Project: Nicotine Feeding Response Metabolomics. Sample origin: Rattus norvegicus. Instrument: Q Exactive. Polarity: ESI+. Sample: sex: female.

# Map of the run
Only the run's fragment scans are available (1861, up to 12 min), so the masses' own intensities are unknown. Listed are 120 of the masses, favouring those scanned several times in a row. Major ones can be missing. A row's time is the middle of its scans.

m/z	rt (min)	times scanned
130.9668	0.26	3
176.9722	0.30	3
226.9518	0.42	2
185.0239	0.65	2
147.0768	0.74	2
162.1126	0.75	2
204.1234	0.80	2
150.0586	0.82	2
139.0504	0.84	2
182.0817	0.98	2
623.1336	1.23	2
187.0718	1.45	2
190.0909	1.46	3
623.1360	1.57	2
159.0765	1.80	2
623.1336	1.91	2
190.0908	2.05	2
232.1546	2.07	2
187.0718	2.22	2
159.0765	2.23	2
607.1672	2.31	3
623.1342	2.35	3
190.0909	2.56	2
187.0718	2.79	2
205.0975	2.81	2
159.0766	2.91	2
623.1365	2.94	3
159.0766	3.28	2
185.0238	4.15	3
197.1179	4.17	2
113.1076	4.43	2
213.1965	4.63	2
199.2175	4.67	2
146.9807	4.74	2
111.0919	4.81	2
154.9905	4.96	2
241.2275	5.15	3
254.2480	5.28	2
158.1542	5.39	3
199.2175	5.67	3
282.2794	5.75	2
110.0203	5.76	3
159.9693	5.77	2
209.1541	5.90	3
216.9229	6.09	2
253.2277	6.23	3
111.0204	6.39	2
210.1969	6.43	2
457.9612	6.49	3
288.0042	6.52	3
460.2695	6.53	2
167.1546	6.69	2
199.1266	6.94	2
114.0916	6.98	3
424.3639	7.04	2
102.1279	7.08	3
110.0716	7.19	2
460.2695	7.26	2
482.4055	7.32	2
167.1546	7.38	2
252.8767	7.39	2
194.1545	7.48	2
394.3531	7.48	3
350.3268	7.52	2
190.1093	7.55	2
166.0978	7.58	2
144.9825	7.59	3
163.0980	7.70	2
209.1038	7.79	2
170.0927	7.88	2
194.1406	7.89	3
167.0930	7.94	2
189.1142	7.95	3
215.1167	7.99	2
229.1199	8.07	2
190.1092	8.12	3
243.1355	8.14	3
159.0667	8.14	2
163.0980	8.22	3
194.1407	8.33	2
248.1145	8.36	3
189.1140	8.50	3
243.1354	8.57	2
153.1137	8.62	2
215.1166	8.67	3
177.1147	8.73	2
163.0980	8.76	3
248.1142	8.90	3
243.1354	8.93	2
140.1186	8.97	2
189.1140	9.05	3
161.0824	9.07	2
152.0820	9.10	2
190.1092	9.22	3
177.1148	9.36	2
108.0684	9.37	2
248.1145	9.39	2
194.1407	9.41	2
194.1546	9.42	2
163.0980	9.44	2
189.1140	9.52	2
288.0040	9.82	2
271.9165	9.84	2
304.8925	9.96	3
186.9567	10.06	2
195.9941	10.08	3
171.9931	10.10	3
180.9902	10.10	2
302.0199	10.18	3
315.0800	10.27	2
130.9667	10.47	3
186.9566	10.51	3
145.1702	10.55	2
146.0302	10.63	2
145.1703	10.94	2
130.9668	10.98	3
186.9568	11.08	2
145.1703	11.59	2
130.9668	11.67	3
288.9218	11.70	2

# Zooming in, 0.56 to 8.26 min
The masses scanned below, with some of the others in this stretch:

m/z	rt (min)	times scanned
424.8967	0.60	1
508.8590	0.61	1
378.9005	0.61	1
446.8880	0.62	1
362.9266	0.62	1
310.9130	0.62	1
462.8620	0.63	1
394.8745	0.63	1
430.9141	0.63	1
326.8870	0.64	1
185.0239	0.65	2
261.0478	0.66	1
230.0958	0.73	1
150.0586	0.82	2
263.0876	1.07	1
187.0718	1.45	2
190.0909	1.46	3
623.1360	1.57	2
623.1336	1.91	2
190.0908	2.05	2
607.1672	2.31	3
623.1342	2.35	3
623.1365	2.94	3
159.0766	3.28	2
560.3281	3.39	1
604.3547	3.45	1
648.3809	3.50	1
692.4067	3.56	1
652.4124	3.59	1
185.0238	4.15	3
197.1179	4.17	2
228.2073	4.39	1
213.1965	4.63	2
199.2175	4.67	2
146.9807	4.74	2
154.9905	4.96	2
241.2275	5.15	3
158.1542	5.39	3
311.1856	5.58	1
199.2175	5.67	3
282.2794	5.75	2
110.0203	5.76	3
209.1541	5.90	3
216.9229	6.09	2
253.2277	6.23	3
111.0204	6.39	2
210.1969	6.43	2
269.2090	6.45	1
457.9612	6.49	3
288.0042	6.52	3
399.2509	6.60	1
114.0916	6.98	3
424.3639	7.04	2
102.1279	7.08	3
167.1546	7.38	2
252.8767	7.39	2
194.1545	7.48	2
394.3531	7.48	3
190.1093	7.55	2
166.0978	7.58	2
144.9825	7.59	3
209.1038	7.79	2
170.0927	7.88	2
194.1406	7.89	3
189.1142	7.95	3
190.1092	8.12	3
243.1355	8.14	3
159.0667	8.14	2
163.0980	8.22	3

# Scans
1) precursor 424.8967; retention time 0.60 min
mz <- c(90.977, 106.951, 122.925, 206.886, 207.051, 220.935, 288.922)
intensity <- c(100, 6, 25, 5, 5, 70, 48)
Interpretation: Likely inorganic or metal-containing ion. A better scan would help confirm this.

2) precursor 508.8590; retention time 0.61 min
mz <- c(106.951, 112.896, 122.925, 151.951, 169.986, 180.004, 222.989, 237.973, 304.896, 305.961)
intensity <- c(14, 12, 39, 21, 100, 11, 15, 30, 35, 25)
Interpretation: Likely inorganic or metal-containing ion.

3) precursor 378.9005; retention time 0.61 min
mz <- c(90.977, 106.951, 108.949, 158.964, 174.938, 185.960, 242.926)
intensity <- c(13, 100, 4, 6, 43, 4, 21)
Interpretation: Likely inorganic or metal-containing ion.

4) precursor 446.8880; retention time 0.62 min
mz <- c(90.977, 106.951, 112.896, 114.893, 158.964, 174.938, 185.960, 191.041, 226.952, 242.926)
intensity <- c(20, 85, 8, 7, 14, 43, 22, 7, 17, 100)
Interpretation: Likely inorganic or metal-containing ion.

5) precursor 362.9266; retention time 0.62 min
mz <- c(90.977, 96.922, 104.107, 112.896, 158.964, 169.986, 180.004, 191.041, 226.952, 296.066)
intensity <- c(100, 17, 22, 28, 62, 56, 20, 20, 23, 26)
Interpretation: Likely salt cluster ion. A better scan would help confirm this.

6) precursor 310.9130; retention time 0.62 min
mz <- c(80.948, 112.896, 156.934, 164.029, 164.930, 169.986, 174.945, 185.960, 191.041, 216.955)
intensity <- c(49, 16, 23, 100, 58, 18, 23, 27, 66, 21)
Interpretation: Likely inorganic or metal-containing ion. A better scan would help confirm this.

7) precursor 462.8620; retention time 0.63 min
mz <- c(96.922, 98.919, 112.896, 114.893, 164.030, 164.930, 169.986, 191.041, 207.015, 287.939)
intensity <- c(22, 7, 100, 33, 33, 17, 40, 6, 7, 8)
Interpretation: Likely inorganic or metal-containing ion.

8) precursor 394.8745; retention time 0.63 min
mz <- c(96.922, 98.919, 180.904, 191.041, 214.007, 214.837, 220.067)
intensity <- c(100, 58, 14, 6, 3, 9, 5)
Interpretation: Likely inorganic or metal-containing ion.

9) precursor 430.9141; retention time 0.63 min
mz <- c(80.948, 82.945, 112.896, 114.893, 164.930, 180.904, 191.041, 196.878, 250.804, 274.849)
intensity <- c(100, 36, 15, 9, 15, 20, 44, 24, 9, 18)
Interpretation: Likely salt cluster ion.

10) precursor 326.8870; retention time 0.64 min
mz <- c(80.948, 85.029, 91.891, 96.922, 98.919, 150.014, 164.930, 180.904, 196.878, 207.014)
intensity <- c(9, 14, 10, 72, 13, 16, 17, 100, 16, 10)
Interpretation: Likely inorganic or metal-containing ion.

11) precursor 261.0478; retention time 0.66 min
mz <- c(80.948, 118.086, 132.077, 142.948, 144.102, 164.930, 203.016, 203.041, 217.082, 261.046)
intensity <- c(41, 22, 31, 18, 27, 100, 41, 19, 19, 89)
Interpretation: No formula scored well. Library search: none.

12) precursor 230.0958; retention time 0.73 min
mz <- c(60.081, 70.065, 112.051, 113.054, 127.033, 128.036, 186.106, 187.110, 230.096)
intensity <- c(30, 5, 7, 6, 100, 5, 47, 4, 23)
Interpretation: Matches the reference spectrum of Ergothioneine. Formula C9H15N3O2S, ion [M+H]+, structure C[N+](C)(C)C(Cc1c[nH]c(=S)[nH]1)C(=O)[O-].
Fragment ions:
60.081 C3H10N+ protonated trimethylamine
127.033 C5H7N2S+
186.106 C8H16N3S+
230.096 C9H16N3O2S+ (precursor)

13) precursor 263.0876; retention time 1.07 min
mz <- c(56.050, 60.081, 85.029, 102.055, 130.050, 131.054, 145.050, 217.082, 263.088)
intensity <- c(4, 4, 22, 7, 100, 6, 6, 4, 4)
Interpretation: Ion C9H15N2O7+, likely [M+H]+ of C9H14N2O7; structure open. Likely class: Carboxylic acids and derivatives.
Structure candidates for C9H14N2O7 [M+H]+, most likely first:
O=CN(CCN(CC(=O)O)CC(=O)O)CC(=O)O (in silico) 0.21
not listed 0.79
Fragment ions:
85.029 C4H5O2+
102.055 C4H8NO2+
130.050 C5H8NO3+
145.050 C6H9O4+
263.088 C9H15N2O7+ (precursor)

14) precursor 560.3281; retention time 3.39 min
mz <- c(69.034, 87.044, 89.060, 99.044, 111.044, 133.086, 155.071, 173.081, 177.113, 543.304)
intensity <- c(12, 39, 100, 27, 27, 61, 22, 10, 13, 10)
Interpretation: Ion C24H50NO13+, likely [M+NH4]+ of C24H46O13; structure open.
Fragment ions:
69.034 C4H5O+
87.044 C4H7O2+
89.060 C4H9O2+
99.044 C5H7O2+
111.044 C6H7O2+
133.086 C6H13O3+
155.071 C8H11O3+
173.081 C8H13O4+
177.113 C8H17O4+
543.304 C24H47O13+

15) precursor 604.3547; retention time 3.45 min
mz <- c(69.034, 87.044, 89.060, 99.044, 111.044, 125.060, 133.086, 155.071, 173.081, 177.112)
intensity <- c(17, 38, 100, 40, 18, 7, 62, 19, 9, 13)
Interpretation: Ion C26H54NO14+, likely [M+NH4]+ of C26H50O14; structure open.
Fragment ions:
69.034 C4H5O+
87.044 C4H7O2+
89.060 C4H9O2+
99.044 C5H7O2+
111.044 C6H7O2+
125.060 C7H9O2+
133.086 C6H13O3+
155.071 C8H11O3+
173.081 C8H13O4+
177.112 C8H17O4+

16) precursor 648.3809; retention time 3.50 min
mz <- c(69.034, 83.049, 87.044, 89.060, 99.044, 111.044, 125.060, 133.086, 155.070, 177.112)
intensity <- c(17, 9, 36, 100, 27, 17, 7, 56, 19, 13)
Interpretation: Ion C28H58NO15+, likely [M+NH4]+ of C28H54O15; structure open.
Structure candidates for C28H54O15 [M+NH4]+, most likely first:
OCCOCCOCCOCCOCCOCCOC1COC2C(OCCOCCOCCOCCOCCO)COC12 (in silico) 0.14
not listed 0.86
Fragment ions:
69.034 C4H5O+
83.049 C5H7O+
87.044 C4H7O2+
89.060 C4H9O2+
99.044 C5H7O2+
111.044 C6H7O2+
125.060 C7H9O2+
133.086 C6H13O3+
155.070 C8H11O3+
177.112 C8H17O4+

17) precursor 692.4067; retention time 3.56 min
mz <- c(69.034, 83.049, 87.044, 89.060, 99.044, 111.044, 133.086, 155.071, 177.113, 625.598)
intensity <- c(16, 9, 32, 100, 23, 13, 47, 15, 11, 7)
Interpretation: Ion C30H62NO16+, likely [M+NH4]+ of C30H58O16; structure open.
Fragment ions:
69.034 C4H5O+
83.049 C5H7O+
87.044 C4H7O2+
89.060 C4H9O2+
99.044 C5H7O2+
111.044 C6H7O2+
133.086 C6H13O3+
155.071 C8H11O3+
177.113 C8H17O4+

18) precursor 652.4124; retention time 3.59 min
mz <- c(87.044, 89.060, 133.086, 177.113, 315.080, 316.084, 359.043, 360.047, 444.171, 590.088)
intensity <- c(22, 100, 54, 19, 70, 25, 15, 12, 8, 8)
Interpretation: The ion is C28H62NO15+.
Fragment ions:
87.044 C4H7O2+
89.060 C4H9O2+
133.086 C6H13O3+
177.113 C8H17O4+

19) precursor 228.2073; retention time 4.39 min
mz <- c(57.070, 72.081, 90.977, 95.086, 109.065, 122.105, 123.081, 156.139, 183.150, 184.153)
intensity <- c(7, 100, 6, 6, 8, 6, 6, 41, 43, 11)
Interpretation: The ion is C12H26N3O+.
Fragment ions:
57.070 C4H9+
72.081 C4H10N+
95.086 C7H11+
109.065 C7H9O+
123.081 C8H11O+
156.139 C9H18NO+
183.150 C10H19N2O+

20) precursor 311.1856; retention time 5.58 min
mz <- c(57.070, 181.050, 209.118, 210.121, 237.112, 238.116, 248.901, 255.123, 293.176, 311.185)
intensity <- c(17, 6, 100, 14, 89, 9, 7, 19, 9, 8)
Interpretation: Best ion formula, uncertain: C17H27O5+.
Fragment ions:
57.070 C4H9+
181.050 C9H9O4+
209.118 C12H17O3+
237.112 C13H17O4+
255.123 C13H19O5+
293.176 C17H25O4+
311.185 C17H27O5+ (precursor)

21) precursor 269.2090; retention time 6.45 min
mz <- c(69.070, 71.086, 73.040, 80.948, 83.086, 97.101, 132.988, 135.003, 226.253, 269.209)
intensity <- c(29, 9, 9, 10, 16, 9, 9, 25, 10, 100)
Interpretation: Ion C14H30NaO3+, likely [M+Na]+ of C14H30O3; structure open. This ion alone may not settle the call.
Fragment ions:
69.070 C5H9+
71.086 C5H11+
83.086 C6H11+
97.101 C7H13+
269.209 C14H30NaO3+ (precursor)

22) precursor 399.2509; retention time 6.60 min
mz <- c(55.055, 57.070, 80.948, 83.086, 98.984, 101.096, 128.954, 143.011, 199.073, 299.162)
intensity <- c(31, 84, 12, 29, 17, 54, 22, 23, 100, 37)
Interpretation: The ion is C18H40O7P+.
Fragment ions:
55.055 C4H7+
57.070 C4H9+
83.086 C6H11+
98.984 H4O4P+
101.096 C6H13O+
143.011 C2H8O5P+
199.073 C6H16O5P+
299.162 C12H28O6P+

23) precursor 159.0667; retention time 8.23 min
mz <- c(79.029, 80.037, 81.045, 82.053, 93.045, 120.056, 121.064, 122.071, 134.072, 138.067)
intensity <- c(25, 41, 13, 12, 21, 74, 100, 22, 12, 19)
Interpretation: The ion is best explained as C8H7N4+.
Fragment ions:
79.029 C4H3N2+
80.037 C4H4N2+•
81.045 C4H5N2+
93.045 C5H5N2+
120.056 C6H6N3+

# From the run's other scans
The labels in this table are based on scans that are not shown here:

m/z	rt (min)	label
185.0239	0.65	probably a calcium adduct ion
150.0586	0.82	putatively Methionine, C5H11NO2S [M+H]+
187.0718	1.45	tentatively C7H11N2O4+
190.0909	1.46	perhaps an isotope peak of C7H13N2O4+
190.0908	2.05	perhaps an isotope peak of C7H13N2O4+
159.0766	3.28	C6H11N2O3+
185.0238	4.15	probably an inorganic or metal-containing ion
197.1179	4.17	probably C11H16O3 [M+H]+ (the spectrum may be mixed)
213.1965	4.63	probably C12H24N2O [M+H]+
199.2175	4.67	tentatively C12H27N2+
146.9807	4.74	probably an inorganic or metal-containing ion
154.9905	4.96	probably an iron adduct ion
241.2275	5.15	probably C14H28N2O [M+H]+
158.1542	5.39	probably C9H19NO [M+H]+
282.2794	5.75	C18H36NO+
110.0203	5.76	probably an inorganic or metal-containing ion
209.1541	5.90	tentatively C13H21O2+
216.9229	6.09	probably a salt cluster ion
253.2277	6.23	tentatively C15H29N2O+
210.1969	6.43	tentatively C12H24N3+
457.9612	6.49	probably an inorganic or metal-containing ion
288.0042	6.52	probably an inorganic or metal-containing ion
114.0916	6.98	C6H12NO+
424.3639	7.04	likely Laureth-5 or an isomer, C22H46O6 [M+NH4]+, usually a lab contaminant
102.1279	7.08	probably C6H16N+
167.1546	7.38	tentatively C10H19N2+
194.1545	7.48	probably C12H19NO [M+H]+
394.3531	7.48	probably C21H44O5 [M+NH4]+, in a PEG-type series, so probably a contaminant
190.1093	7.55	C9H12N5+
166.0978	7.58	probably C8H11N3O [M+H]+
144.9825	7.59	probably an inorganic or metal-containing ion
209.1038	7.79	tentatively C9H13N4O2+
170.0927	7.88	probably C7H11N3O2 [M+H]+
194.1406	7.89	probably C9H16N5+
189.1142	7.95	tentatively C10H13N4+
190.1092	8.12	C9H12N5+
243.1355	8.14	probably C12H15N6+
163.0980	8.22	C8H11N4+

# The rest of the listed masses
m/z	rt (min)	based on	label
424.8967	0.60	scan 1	probably an inorganic or metal-containing ion
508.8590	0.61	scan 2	probably an inorganic or metal-containing ion
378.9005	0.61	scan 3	probably an inorganic or metal-containing ion
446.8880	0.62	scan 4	probably an inorganic or metal-containing ion
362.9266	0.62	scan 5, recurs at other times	probably a salt cluster ion (perhaps background, or a peak's tail)
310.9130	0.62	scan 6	probably an inorganic or metal-containing ion
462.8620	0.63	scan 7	probably an inorganic or metal-containing ion
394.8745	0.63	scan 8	probably an inorganic or metal-containing ion
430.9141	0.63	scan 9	probably a salt cluster ion
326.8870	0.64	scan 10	probably an inorganic or metal-containing ion
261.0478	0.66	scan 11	no label
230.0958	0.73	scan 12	putatively Ergothioneine, C9H15N3O2S [M+H]+
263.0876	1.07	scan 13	probably C9H14N2O7 [M+H]+
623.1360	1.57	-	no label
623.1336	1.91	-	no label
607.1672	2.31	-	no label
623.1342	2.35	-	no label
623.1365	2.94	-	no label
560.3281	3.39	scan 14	probably C24H46O13 [M+NH4]+
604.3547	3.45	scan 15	probably C26H50O14 [M+NH4]+
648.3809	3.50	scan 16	probably C28H54O15 [M+NH4]+
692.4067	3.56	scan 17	probably C30H58O16 [M+NH4]+
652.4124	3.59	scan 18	C28H62NO15+
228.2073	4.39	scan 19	C12H26N3O+
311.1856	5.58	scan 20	tentatively C17H27O5+
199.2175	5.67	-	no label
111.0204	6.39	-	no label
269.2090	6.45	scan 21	probably C14H30O3 [M+Na]+
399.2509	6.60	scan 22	C18H40O7P+
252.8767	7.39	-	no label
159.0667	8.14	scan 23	C8H7N4+